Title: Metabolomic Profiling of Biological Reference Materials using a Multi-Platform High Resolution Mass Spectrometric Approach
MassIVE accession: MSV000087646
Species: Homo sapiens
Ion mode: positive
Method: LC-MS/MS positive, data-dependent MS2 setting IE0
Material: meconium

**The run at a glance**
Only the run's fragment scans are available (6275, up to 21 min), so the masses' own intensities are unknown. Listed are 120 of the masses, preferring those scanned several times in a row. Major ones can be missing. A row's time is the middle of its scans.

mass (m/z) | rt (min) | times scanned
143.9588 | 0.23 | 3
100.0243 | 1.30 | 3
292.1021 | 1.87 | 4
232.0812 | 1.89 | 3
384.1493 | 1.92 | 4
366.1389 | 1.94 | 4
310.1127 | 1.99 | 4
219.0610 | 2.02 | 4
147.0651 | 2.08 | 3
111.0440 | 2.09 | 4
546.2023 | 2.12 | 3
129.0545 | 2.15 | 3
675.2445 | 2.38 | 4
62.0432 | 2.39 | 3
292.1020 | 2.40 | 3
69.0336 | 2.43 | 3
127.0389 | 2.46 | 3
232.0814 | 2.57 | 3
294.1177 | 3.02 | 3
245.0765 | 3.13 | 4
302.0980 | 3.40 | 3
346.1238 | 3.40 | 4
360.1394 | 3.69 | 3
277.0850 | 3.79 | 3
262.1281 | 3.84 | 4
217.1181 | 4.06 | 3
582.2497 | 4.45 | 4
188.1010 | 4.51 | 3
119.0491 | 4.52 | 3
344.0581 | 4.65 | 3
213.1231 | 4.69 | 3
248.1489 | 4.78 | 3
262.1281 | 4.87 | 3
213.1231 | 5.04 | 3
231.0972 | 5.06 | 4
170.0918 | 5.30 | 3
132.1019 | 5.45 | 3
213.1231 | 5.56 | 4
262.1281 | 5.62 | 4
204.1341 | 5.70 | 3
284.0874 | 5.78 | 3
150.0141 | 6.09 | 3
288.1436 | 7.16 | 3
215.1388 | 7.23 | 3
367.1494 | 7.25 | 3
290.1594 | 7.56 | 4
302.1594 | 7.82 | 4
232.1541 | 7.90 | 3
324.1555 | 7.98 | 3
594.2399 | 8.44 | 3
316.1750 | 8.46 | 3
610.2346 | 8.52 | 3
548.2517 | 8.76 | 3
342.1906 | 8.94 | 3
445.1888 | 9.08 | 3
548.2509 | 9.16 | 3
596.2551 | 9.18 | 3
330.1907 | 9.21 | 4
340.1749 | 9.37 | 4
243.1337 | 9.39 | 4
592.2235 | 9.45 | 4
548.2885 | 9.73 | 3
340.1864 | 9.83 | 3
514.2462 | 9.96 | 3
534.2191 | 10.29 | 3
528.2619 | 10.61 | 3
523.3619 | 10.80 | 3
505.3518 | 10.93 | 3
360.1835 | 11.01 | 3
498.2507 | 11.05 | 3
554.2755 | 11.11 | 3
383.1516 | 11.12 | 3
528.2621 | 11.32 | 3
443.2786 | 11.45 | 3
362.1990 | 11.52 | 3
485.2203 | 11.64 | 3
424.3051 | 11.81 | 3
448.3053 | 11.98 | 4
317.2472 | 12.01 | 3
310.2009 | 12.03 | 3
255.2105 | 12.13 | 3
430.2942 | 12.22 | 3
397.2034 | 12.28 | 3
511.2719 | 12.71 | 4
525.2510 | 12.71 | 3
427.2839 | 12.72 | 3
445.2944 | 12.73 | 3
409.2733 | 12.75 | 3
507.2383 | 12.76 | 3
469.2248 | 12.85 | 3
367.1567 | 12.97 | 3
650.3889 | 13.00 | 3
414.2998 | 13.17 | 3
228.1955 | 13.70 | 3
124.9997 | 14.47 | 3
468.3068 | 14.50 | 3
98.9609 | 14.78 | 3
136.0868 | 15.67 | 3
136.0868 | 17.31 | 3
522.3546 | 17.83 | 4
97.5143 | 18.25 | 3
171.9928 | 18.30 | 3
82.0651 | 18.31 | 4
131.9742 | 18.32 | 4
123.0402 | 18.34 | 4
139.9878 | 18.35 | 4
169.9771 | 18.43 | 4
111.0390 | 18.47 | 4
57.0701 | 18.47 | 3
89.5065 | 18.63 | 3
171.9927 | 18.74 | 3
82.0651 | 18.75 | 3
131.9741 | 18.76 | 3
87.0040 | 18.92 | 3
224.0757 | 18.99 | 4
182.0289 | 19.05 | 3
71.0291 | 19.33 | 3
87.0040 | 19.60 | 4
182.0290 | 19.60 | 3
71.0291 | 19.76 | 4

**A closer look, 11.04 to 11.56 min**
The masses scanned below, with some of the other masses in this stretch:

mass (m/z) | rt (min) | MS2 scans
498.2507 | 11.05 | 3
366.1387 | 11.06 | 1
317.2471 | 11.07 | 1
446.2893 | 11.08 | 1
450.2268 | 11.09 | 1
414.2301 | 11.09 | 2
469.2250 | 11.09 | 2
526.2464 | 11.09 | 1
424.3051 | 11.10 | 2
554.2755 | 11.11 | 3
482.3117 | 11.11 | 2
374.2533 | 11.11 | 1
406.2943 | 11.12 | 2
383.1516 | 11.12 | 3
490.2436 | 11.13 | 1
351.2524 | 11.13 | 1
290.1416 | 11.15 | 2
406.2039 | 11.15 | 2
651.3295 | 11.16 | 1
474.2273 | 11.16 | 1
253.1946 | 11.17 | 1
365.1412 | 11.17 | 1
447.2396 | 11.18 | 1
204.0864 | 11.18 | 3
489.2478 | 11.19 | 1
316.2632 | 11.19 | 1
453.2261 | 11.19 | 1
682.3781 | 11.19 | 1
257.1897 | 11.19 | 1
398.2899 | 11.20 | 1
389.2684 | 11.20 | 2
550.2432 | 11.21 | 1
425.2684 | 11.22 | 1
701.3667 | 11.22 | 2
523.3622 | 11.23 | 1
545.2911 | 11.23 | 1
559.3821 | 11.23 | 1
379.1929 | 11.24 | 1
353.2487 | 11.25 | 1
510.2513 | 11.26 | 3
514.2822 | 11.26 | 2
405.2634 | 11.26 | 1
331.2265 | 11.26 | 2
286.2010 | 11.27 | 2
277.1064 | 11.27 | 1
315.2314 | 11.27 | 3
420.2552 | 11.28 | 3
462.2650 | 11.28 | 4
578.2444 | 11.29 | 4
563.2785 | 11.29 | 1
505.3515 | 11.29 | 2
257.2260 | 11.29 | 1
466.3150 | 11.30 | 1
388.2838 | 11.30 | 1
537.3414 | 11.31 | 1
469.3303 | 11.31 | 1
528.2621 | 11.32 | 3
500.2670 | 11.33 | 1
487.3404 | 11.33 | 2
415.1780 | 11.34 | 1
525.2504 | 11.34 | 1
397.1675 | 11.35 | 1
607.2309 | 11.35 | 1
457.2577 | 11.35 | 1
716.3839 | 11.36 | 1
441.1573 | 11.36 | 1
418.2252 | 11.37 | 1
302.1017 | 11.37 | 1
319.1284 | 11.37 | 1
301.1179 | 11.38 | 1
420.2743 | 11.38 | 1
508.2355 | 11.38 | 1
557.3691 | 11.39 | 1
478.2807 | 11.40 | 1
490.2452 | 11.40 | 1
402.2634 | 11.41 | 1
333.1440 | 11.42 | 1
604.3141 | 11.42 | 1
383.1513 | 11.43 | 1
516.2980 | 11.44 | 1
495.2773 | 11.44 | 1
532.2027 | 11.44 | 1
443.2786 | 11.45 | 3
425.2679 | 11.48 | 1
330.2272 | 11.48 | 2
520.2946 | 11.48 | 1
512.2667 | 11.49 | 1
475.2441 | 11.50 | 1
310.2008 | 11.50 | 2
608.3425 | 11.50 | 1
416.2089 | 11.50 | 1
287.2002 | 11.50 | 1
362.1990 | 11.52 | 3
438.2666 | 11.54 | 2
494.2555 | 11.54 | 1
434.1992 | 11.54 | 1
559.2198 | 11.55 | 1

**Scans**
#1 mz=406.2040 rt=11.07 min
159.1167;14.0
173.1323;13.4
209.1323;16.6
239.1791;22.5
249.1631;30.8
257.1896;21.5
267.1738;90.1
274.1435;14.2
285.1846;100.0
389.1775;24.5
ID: Likely formula C22H31NO4S ([M+H]+, ion C22H32NO4S+).
Peak formulas, by exact mass:
- 159.1167 C12H15+
- 173.1323 C13H17+
- 209.1323 C16H17+
- 239.1791 C18H23+
- 249.1631 C19H21+
- 257.1896 C18H25O+
- 267.1738 C19H23O+
- 274.1435 C16H20NO3+
- 285.1846 C19H25O2+
- 389.1775 C22H29O4S+

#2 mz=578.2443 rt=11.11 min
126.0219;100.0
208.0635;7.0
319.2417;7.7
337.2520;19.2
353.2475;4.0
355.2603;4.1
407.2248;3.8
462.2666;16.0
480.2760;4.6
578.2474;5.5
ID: Ion formula C26H44NO9S2+; adduct and structure open.
Peak formulas, by exact mass:
- 126.0219 C2H8NO3S+
- 208.0635 C7H14NO4S+
- 319.2417 C24H31+
- 337.2520 C24H33O+
- 480.2760 C26H42NO5S+
- 578.2474 C26H44NO9S2+ (precursor)

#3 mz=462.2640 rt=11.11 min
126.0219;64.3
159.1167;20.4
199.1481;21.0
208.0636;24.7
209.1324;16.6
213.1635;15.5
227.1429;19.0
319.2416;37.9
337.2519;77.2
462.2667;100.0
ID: Tentative composition C26H40NO4S+.
Peak formulas, by exact mass:
- 126.0219 C2H8NO3S+
- 159.1167 C12H15+
- 199.1481 C15H19+
- 208.0636 C7H14NO4S+
- 209.1324 C16H17+
- 213.1635 C16H21+
- 227.1429 C16H19O+
- 319.2416 C24H31+
- 337.2519 C24H33O+
- 462.2667 C26H40NO4S+ (precursor)

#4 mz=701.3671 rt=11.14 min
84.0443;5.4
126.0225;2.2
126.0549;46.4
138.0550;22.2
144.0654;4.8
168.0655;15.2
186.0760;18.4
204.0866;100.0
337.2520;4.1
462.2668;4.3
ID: Tentative composition C34H57N2O11S+.
Peak formulas, by exact mass:
- 84.0443 C4H6NO+
- 126.0549 C6H8NO2+
- 138.0550 C7H8NO2+
- 144.0654 C6H10NO3+
- 168.0655 C8H10NO3+
- 186.0760 C8H12NO4+
- 204.0866 C8H14NO5+
- 462.2668 C26H40NO4S+

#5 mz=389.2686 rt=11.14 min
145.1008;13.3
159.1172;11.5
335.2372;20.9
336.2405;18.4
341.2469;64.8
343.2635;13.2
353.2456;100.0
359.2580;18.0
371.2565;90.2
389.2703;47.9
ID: Ion formula C24H37O4+; adduct and structure open.
Ranked candidates:
- 3beta-Hydroxy-11-oxo-5beta-chol-8-en-24-oic Acid, CC(CCC(=O)O)C1CCC2C3=C(C(=O)CC21C)C1(C)CCC(O)CC1CC3 as [M+H]+, p=4%
- 3,12-Diketocholanic acid, CC(CCC(=O)O)C1CCC2C3CCC4CC(=O)CCC4(C)C3CC(=O)C12C as [M+H]+, p=4%
- 3beta,7alpha,12alpha-Trihydroxychol-5-en-24-oic Acid, CC(CCC(=O)O)C1CCC2C3C(O)C=C4CC(O)CCC4(C)C3CC(O)C12C as [M+H-H2O]+, p=3%
- something else, p=89%
Peak formulas, by exact mass:
- 145.1008 C11H13+
- 159.1172 C12H15+
- 335.2372 C24H31O+
- 341.2469 C23H33O2+
- 343.2635 C23H35O2+
- 359.2580 C23H35O3+
- 371.2565 C24H35O3+
- 389.2703 C24H37O4+ (precursor)

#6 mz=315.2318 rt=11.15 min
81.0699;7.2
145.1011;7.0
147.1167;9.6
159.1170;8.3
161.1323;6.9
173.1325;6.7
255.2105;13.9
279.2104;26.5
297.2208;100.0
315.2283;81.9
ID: Formula C21H30O2, ion [M+H]+. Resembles Progesterone (CC(=O)C1CCC2C3CC=C4CC(=O)CCC4(C)C3CCC12C) but not peak for peak; possibly an isomer.
Peak formulas, by exact mass:
- 145.1011 C11H13+
- 147.1167 C11H15+
- 159.1170 C12H15+
- 173.1325 C13H17+
- 255.2105 C19H27+
- 279.2104 C21H27+
- 297.2208 C21H29O+
- 315.2283 C21H31O2+ (precursor)

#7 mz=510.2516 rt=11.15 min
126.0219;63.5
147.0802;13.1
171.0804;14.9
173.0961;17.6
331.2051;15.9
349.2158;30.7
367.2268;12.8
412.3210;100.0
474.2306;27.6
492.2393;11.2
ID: Likely formula C26H39NO7S ([M+H]+, ion C26H40NO7S+).
Peak formulas, by exact mass:
- 126.0219 C2H8NO3S+
- 147.0802 C10H11O+
- 171.0804 C12H11O+
- 173.0961 C12H13O+
- 331.2051 C24H27O+
- 349.2158 C24H29O2+
- 367.2268 C24H31O3+
- 474.2306 C26H36NO5S+
- 492.2393 C26H38NO6S+

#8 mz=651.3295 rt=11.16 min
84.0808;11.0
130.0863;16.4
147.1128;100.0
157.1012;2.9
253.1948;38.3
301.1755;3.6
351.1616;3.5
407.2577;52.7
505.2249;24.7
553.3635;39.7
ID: Low-mass fragments fit 147.1128 C6H15N2O2+, 130.0863 C6H12NO2+, 84.0808 C5H10N+. Formula candidates: C33H51N2O9S+, score 0.21.

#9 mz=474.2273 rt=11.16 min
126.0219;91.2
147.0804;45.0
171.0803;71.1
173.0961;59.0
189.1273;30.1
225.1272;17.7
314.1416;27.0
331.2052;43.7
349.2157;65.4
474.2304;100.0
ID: Formula candidates: C21H36N3O7S+, score 0.09.

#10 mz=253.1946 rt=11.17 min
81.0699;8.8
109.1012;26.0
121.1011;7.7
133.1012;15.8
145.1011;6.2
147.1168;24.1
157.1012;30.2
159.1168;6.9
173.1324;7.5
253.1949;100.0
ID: Ion formula C19H25+; adduct and structure open.
Peak formulas, by exact mass:
- 81.0699 C6H9+
- 109.1012 C8H13+
- 121.1011 C9H13+
- 133.1012 C10H13+
- 145.1011 C11H13+
- 147.1168 C11H15+
- 157.1012 C12H13+
- 159.1168 C12H15+
- 173.1324 C13H17+
- 253.1949 C19H25+ (precursor)

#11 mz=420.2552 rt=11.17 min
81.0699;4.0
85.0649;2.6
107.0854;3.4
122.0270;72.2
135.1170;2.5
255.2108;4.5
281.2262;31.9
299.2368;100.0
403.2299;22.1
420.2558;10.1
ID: Likely formula C24H37NO3S ([M+H]+, ion C24H38NO3S+).
Peak formulas, by exact mass:
- 81.0699 C6H9+
- 122.0270 C3H8NO2S+
- 255.2108 C19H27+
- 281.2262 C21H29+
- 299.2368 C21H31O+
- 403.2299 C24H35O3S+
- 420.2558 C24H38NO3S+ (precursor)

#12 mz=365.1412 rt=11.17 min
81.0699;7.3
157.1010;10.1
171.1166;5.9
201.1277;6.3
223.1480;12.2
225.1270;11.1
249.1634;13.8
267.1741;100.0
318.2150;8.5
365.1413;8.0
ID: Tentative composition C19H25O5S+.
Peak formulas, by exact mass:
- 81.0699 C6H9+
- 157.1010 C12H13+
- 171.1166 C13H15+
- 201.1277 C14H17O+
- 223.1480 C17H19+
- 225.1270 C16H17O+
- 267.1741 C19H23O+
- 365.1413 C19H25O5S+ (precursor)

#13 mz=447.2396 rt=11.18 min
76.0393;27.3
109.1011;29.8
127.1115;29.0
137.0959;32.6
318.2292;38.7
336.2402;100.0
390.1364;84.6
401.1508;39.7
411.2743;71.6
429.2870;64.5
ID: Low-mass fragments fit 137.0959 C9H13O+, 127.1115 C8H15O+, 109.1011 C8H13+, 76.0393 C2H6NO2+.

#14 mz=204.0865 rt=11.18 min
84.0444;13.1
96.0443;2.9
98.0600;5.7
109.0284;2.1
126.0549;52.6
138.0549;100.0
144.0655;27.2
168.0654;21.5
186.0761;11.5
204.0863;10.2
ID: Ion formula C8H14NO5+; adduct and structure open.
Peak formulas, by exact mass:
- 84.0444 C4H6NO+
- 98.0600 C5H8NO+
- 126.0549 C6H8NO2+
- 138.0549 C7H8NO2+
- 144.0655 C6H10NO3+
- 168.0654 C8H10NO3+
- 186.0761 C8H12NO4+
- 204.0863 C8H14NO5+ (precursor)

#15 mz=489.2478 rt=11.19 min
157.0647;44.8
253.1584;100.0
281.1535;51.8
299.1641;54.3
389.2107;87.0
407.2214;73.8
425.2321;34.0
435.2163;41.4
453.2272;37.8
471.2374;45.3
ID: Ion formula C27H37O8+; adduct and structure open.
Peak formulas, by exact mass:
- 157.0647 C11H9O+
- 253.1584 C18H21O+
- 281.1535 C19H21O2+
- 299.1641 C19H23O3+
- 389.2107 C26H29O3+
- 407.2214 C26H31O4+
- 425.2321 C26H33O5+
- 435.2163 C27H31O5+
- 453.2272 C27H33O6+
- 471.2374 C27H35O7+

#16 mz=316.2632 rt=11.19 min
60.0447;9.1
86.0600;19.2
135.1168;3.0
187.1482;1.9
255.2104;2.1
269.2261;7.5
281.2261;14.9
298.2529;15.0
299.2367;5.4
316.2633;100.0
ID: Ion formula C21H34NO+; adduct and structure open.
Peak formulas, by exact mass:
- 60.0447 C2H6NO+
- 86.0600 C4H8NO+
- 135.1168 C10H15+
- 187.1482 C14H19+
- 255.2104 C19H27+
- 269.2261 C20H29+
- 281.2261 C21H29+
- 298.2529 C21H32N+
- 299.2367 C21H31O+
- 316.2633 C21H34NO+ (precursor)

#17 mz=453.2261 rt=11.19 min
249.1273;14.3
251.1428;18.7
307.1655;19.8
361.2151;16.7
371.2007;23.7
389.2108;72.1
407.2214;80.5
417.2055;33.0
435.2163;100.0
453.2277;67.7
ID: Ion formula C27H33O6+; adduct and structure open.
Peak formulas, by exact mass:
- 249.1273 C18H17O+
- 251.1428 C18H19O+
- 361.2151 C25H29O2+
- 371.2007 C26H27O2+
- 389.2108 C26H29O3+
- 407.2214 C26H31O4+
- 417.2055 C27H29O4+
- 435.2163 C27H31O5+
- 453.2277 C27H33O6+ (precursor)

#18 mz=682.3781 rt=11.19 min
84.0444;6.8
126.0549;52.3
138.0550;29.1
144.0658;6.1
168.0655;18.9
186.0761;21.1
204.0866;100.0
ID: Tentative composition C35H56NO12+.
Peak formulas, by exact mass:
- 84.0444 C4H6NO+
- 126.0549 C6H8NO2+
- 138.0550 C7H8NO2+
- 144.0658 C6H10NO3+
- 168.0655 C8H10NO3+
- 186.0761 C8H12NO4+
- 204.0866 C8H14NO5+

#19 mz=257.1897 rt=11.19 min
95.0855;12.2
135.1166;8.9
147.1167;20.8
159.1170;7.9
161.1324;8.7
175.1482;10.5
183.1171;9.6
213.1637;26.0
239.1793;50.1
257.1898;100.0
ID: Ion formula C18H25O+; adduct and structure open.
Peak formulas, by exact mass:
- 95.0855 C7H11+
- 135.1166 C10H15+
- 147.1167 C11H15+
- 159.1170 C12H15+
- 161.1324 C12H17+
- 175.1482 C13H19+
- 183.1171 C14H15+
- 213.1637 C16H21+
- 239.1793 C18H23+
- 257.1898 C18H25O+ (precursor)

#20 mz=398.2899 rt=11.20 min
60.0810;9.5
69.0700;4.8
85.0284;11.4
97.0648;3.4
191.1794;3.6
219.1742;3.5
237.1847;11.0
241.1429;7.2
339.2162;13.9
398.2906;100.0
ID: Fragments are those of a acylcarnitine. Mass fits CAR 15:2;O, C22H39NO5, as [M+H]+.
Peak formulas, by exact mass:
- 60.0810 C3H10N+
- 69.0700 C5H9+
- 85.0284 C4H5O2+
- 97.0648 C6H9O+
- 191.1794 C14H23+
- 219.1742 C15H23O+
- 237.1847 C15H25O2+
- 241.1429 C13H21O4+
- 339.2162 C19H31O5+
- 398.2906 C22H40NO5+ (precursor)

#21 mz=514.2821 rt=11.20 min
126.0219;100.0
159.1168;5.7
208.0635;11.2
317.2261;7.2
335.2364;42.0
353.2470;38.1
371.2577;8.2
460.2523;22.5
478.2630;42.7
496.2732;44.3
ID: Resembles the [M+H-H2O]+ spectrum of taurohyocholic acid (CC(CCC(=O)NCCS(=O)(=O)O)C1CCC2C3C(O)C(O)C4CC(O)CCC4(C)C3CCC12C, m/z 498.2884); the precursor differs by +O. Ion formula C26H44NO7S+. The formula is firmer than the structure.
Peak formulas, by exact mass:
- 126.0219 C2H8NO3S+
- 159.1168 C12H15+
- 208.0635 C7H14NO4S+
- 335.2364 C24H31O+
- 353.2470 C24H33O2+
- 371.2577 C24H35O3+
- 478.2630 C26H40NO5S+
- 496.2732 C26H42NO6S+

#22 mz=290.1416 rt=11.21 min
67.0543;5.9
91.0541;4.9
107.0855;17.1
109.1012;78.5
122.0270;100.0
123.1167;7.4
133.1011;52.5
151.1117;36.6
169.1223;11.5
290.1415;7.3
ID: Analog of 3-hydroxydecanoyl cysteine (CCCCCCCC(O)CC(=O)NC(CS)C(=O)O); mass difference -2.0157, -H2. That gives C13H23NO4S ([M+H]+). The formula is firmer than the structure.
Peak formulas, by exact mass:
- 67.0543 C5H7+
- 91.0541 C7H7+
- 107.0855 C8H11+
- 109.1012 C8H13+
- 122.0270 C3H8NO2S+
- 123.1167 C9H15+
- 133.1011 C10H13+
- 151.1117 C10H15O+
- 290.1415 C13H24NO4S+ (precursor)

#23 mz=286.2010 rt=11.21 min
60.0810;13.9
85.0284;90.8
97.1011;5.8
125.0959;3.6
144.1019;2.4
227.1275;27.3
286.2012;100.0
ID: Ion formula C15H28NO4+; adduct and structure open.
Peak formulas, by exact mass:
- 60.0810 C3H10N+
- 85.0284 C4H5O2+
- 97.1011 C7H13+
- 227.1275 C12H19O4+
- 286.2012 C15H28NO4+ (precursor)

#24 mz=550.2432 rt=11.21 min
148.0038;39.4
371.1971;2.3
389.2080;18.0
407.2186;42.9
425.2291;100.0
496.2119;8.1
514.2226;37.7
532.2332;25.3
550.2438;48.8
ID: Likely formula C26H41NO8S ([M+Na]+, ion C26H41NNaO8S+).
Peak formulas, by exact mass:
- 425.2291 C24H34NaO5+
- 532.2332 C26H39NNaO7S+
- 550.2438 C26H41NNaO8S+ (precursor)

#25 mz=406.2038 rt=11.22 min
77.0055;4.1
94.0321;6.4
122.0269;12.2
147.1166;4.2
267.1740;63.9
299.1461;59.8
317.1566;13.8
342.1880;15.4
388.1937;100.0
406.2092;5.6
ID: Tentative composition C22H32NO4S+.
Peak formulas, by exact mass:
- 77.0055 C2H5OS+
- 94.0321 C2H8NOS+
- 122.0269 C3H8NO2S+
- 147.1166 C11H15+
- 267.1740 C19H23O+
- 299.1461 C19H23OS+
- 317.1566 C19H25O2S+
- 342.1880 C21H28NOS+
- 388.1937 C22H30NO3S+
- 406.2092 C22H32NO4S+ (precursor)

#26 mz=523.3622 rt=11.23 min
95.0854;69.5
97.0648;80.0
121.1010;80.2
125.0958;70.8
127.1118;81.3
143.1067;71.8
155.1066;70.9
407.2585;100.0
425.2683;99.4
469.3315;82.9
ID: Tentative composition C30H51O7+.
Peak formulas, by exact mass:
- 95.0854 C7H11+
- 97.0648 C6H9O+
- 121.1010 C9H13+
- 125.0958 C8H13O+
- 127.1118 C8H15O+
- 143.1067 C8H15O2+
- 155.1066 C9H15O2+
- 407.2585 C27H35O3+
- 425.2683 C27H37O4+
- 469.3315 C30H45O4+

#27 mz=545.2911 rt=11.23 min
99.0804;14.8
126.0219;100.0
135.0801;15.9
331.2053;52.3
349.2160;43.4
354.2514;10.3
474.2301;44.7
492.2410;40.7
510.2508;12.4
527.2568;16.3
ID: Likely formula C26H41NO8S ([M+NH4]+, ion C26H45N2O8S+). This ion alone may not settle the call.
Peak formulas, by exact mass:
- 99.0804 C6H11O+
- 126.0219 C2H8NO3S+
- 135.0801 C9H11O+
- 354.2514 C19H34N2O4+•
- 474.2301 C26H36NO5S+
- 492.2410 C26H38NO6S+
- 510.2508 C26H40NO7S+

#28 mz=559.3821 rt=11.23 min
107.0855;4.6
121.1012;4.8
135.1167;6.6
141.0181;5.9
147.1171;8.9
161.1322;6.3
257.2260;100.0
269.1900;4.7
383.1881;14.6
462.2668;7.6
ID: Tentative composition C30H55O9+. A better scan would help confirm this.
Peak formulas, by exact mass:
- 107.0855 C8H11+
- 121.1012 C9H13+
- 135.1167 C10H15+
- 141.0181 C6H5O4+
- 147.1171 C11H15+
- 161.1322 C12H17+
- 257.2260 C19H29+
- 269.1900 C19H25O+

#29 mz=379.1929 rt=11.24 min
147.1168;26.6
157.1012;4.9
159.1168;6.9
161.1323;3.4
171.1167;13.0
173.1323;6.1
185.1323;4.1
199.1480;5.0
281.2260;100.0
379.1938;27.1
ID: Tentative composition C21H31O4S+.
Peak formulas, by exact mass:
- 147.1168 C11H15+
- 157.1012 C12H13+
- 159.1168 C12H15+
- 171.1167 C13H15+
- 173.1323 C13H17+
- 185.1323 C14H17+
- 199.1480 C15H19+
- 281.2260 C21H29+
- 379.1938 C21H31O4S+ (precursor)

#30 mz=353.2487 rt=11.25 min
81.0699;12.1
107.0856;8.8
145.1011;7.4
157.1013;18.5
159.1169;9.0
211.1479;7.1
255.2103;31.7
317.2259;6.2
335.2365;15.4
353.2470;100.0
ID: Ion formula C24H33O2+; adduct and structure open.
Peak formulas, by exact mass:
- 81.0699 C6H9+
- 107.0856 C8H11+
- 145.1011 C11H13+
- 157.1013 C12H13+
- 159.1169 C12H15+
- 211.1479 C16H19+
- 255.2103 C19H27+
- 317.2259 C24H29+
- 335.2365 C24H31O+
- 353.2470 C24H33O2+ (precursor)

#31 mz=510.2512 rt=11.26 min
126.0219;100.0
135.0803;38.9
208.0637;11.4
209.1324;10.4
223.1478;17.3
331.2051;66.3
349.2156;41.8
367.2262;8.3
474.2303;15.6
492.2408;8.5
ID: Tentative composition C26H40NO7S+.
Peak formulas, by exact mass:
- 126.0219 C2H8NO3S+
- 135.0803 C9H11O+
- 208.0637 C7H14NO4S+
- 209.1324 C16H17+
- 223.1478 C17H19+
- 331.2051 C24H27O+
- 349.2156 C24H29O2+
- 367.2262 C24H31O3+
- 474.2303 C26H36NO5S+
- 492.2408 C26H38NO6S+

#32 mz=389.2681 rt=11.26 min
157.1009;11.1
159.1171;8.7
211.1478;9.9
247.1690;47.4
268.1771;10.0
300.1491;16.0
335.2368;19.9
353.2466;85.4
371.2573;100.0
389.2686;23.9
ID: Ion formula C24H37O4+; adduct and structure open. Likely class: Steroids and steroid derivatives. A better scan would help confirm this.
Peak formulas, by exact mass:
- 157.1009 C12H13+
- 159.1171 C12H15+
- 211.1478 C16H19+
- 247.1690 C16H23O2+
- 335.2368 C24H31O+
- 353.2466 C24H33O2+
- 371.2573 C24H35O3+
- 389.2686 C24H37O4+ (precursor)

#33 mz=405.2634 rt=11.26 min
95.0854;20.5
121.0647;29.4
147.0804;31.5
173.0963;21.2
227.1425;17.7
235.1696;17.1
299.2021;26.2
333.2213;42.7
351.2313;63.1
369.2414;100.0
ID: Ion formula C24H37O5+; adduct and structure open. This ion alone may not settle the call.
Peak formulas, by exact mass:
- 95.0854 C7H11+
- 121.0647 C8H9O+
- 147.0804 C10H11O+
- 173.0963 C12H13O+
- 227.1425 C16H19O+
- 235.1696 C15H23O2+
- 333.2213 C24H29O+
- 351.2313 C24H31O2+
- 369.2414 C24H33O3+

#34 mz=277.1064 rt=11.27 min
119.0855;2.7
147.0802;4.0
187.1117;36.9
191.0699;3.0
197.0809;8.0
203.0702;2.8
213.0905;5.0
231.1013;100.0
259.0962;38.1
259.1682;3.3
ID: Level 3: related to the [M+H]+ ion of 8,9-epoxy-14-oxo-germacra-1,10E,4,5Z,7,11-trienolide, C=C1C(=O)OC2C=C(C)CCC=C(C=O)C3OC3C12, with +O (+15.9949 Da). Likely C15H16O5, observed as [M+H]+. Probably an extra oxygen (hydroxylated or oxidized form); the site is not known. The scaffold is a hypothesis.
Peak formulas, by exact mass:
- 147.0802 C10H11O+
- 187.1117 C13H15O+
- 213.0905 C14H13O2+
- 231.1013 C14H15O3+
- 259.0962 C15H15O4+

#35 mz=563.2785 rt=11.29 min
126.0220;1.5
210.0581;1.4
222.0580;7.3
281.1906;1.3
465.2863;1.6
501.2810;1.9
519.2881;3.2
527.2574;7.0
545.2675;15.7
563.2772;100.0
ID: Losses from the precursor: H2O to 545.2675, 2 H2O to 527.2574, CO2 to 519.2881. Formula candidates: C29H43N2O7S+, score 0.67. The first would be C29H42N2O7S as [M+H]+. Assuming C29H43N2O7S+: assigned product ions: 545.2675 C29H41N2O6S+, 527.2574 C29H39N2O5S+, 519.2881 C28H43N2O5S+, 465.2863 C26H41O7+, 281.1906 C20H25O+, 222.0580 C11H12NO2S+, 210.0581 C10H12NO2S+, 126.0220 C2H8NO3S+.

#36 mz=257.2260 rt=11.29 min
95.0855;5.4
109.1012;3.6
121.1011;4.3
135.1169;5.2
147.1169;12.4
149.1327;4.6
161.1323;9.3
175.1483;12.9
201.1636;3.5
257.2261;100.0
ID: Ion formula C19H29+; adduct and structure open.
Peak formulas, by exact mass:
- 95.0855 C7H11+
- 109.1012 C8H13+
- 121.1011 C9H13+
- 135.1169 C10H15+
- 147.1169 C11H15+
- 149.1327 C11H17+
- 161.1323 C12H17+
- 175.1483 C13H19+
- 201.1636 C15H21+
- 257.2261 C19H29+ (precursor)

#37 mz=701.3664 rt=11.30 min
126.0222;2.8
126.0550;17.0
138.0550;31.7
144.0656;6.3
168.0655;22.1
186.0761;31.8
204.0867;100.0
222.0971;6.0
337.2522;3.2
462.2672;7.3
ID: Tentative composition C34H57N2O11S+.
Peak formulas, by exact mass:
- 126.0550 C6H8NO2+
- 138.0550 C7H8NO2+
- 144.0656 C6H10NO3+
- 168.0655 C8H10NO3+
- 186.0761 C8H12NO4+
- 204.0867 C8H14NO5+
- 222.0971 C8H16NO6+
- 462.2672 C26H40NO4S+

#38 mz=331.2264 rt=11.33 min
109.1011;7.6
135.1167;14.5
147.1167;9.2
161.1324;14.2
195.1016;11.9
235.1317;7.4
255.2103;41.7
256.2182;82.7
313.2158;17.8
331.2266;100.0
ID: Ion formula C21H31O3+; adduct and structure open.
Peak formulas, by exact mass:
- 109.1011 C8H13+
- 135.1167 C10H15+
- 147.1167 C11H15+
- 161.1324 C12H17+
- 195.1016 C11H15O3+
- 255.2103 C19H27+
- 256.2182 C19H28+•
- 313.2158 C21H29O2+
- 331.2266 C21H31O3+ (precursor)

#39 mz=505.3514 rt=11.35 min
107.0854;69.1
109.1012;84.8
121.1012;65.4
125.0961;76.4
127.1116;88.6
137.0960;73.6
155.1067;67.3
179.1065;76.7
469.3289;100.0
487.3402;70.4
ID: Ion formula C30H49O6+; adduct and structure open.
Peak formulas, by exact mass:
- 107.0854 C8H11+
- 109.1012 C8H13+
- 121.1012 C9H13+
- 125.0961 C8H13O+
- 127.1116 C8H15O+
- 137.0960 C9H13O+
- 155.1067 C9H15O2+
- 179.1065 C11H15O2+
- 487.3402 C30H47O5+

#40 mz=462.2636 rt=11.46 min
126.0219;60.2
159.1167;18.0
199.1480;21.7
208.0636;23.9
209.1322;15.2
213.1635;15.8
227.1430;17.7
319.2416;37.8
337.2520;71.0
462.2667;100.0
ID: Low-mass fragments fit 159.1167 C12H15+.

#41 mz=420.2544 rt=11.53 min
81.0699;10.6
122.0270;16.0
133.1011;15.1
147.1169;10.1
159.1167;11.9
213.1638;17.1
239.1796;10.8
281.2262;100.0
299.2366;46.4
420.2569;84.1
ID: Tentative composition C24H38NO3S+.
Peak formulas, by exact mass:
- 81.0699 C6H9+
- 122.0270 C3H8NO2S+
- 133.1011 C10H13+
- 147.1169 C11H15+
- 159.1167 C12H15+
- 213.1638 C16H21+
- 239.1796 C18H23+
- 281.2262 C21H29+
- 299.2366 C21H31O+
- 420.2569 C24H38NO3S+ (precursor)

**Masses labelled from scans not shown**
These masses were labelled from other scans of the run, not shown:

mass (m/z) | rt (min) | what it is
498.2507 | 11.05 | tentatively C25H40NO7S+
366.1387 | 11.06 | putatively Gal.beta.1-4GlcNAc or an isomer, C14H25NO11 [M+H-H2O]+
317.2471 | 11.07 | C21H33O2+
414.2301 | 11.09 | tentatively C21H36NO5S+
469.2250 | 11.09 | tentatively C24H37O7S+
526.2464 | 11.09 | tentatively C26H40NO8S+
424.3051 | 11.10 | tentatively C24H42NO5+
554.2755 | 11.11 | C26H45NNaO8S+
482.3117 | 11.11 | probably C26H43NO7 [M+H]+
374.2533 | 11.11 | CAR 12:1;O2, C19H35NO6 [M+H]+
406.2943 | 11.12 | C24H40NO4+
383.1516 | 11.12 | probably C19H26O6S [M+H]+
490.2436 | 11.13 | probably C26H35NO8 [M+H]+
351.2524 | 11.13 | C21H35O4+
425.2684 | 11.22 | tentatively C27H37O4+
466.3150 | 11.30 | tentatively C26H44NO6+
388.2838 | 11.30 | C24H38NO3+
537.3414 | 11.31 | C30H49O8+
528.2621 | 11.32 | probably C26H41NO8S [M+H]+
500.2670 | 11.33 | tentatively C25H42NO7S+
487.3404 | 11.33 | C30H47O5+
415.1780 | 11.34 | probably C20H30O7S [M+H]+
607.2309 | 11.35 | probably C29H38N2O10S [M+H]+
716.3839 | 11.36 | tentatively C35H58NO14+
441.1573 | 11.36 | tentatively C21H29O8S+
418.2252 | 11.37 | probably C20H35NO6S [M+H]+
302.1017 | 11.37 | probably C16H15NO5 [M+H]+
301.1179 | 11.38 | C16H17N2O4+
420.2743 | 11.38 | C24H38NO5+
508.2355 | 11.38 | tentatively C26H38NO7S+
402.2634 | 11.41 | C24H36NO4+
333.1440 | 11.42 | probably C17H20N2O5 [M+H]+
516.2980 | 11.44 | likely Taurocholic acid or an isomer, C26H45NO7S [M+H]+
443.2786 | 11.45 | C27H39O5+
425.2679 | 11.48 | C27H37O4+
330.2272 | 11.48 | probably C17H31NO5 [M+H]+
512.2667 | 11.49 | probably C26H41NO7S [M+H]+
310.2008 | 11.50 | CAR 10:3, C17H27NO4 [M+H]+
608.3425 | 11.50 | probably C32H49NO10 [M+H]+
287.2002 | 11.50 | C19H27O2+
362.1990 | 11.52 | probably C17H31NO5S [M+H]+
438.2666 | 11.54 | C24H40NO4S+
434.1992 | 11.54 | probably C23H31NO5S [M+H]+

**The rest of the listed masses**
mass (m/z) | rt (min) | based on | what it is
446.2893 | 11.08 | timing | probably [M+H-2H2O]+ of the molecule that gives 482.3117 (C26H43NO7)
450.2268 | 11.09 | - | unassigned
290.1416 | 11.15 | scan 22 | probably C13H23NO4S [M+H]+
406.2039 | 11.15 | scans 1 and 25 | probably C22H31NO4S [M+H]+
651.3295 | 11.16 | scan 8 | unassigned
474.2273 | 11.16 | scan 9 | unassigned
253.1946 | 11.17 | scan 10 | C19H25+
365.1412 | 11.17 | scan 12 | tentatively C19H25O5S+
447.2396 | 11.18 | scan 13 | unassigned
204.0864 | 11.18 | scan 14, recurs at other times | C8H14NO5+ (perhaps background, or a peak's tail)
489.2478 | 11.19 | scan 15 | C27H37O8+
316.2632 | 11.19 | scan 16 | C21H34NO+
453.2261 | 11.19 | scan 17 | C27H33O6+
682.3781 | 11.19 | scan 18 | tentatively C35H56NO12+
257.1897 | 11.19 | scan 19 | C18H25O+
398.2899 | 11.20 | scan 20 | CAR 15:2;O, C22H39NO5 [M+H]+
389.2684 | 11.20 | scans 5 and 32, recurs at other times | C24H37O4+ (perhaps background, or a peak's tail)
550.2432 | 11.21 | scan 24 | probably C26H41NO8S [M+Na]+
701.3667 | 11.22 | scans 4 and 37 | tentatively C34H57N2O11S+
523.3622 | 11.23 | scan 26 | tentatively C30H51O7+
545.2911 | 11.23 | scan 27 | probably C26H41NO8S [M+NH4]+
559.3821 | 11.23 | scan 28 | tentatively C30H55O9+
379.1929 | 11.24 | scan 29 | tentatively C21H31O4S+
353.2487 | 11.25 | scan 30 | C24H33O2+
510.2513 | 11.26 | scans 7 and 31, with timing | probably [M+H-H2O]+ of the molecule that gives 528.2621 (C26H41NO8S)
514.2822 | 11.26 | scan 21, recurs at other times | C26H44NO7S+ (perhaps background, or a peak's tail)
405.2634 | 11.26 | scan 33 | probably C24H37O5+
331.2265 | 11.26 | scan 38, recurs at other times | C21H31O3+ (perhaps background, or a peak's tail)
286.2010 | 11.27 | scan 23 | C15H28NO4+
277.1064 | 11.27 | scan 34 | probably C15H16O5 [M+H]+
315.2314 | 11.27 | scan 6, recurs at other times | tentatively Progesterone or an isomer, C21H30O2 [M+H]+ (perhaps background, or a peak's tail)
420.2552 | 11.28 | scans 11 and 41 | probably C24H37NO3S [M+H]+
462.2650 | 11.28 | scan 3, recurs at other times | tentatively C26H40NO4S+ (perhaps background, or a peak's tail)
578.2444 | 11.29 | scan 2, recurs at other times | C26H44NO9S2+ (perhaps background, or a peak's tail)
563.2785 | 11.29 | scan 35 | unassigned
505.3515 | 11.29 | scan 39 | C30H49O6+
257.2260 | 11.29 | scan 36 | C19H29+
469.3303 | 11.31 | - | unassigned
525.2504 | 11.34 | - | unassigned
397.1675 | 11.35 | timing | probably [M+H-H2O]+ of the molecule that gives 415.1780 (C20H30O7S)
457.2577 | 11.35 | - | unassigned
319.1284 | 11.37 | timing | probably [M+NH4]+ of the molecule that gives 302.1017 (C16H15NO5)
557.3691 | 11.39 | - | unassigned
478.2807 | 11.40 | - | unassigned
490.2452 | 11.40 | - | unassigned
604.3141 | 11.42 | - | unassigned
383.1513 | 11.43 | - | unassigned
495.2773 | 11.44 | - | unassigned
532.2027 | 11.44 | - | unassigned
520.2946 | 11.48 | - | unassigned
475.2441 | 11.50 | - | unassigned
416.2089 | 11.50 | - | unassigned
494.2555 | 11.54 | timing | probably [M+H-H2O]+ of the molecule that gives 512.2667 (C26H41NO7S)
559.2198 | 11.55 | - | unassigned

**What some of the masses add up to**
- At 11.11 min, 2 masses probably come from one molecule, C26H43NO7: 482.3117 [M+H]+ and 446.2893 [M+H-2H2O]+.
- At 11.32 min, 2 masses probably come from one molecule, C26H41NO8S: 528.2621 [M+H]+ and 510.2513 [M+H-H2O]+.
- At 11.34 min, 2 masses probably come from one molecule, C20H30O7S: 415.1780 [M+H]+ and 397.1675 [M+H-H2O]+.
- At 11.37 min, 2 masses probably come from one molecule, C16H15NO5: 302.1017 [M+H]+ and 319.1284 [M+NH4]+.
- At 11.49 min, 2 masses probably come from one molecule, C26H41NO7S: 512.2667 [M+H]+ and 494.2555 [M+H-H2O]+.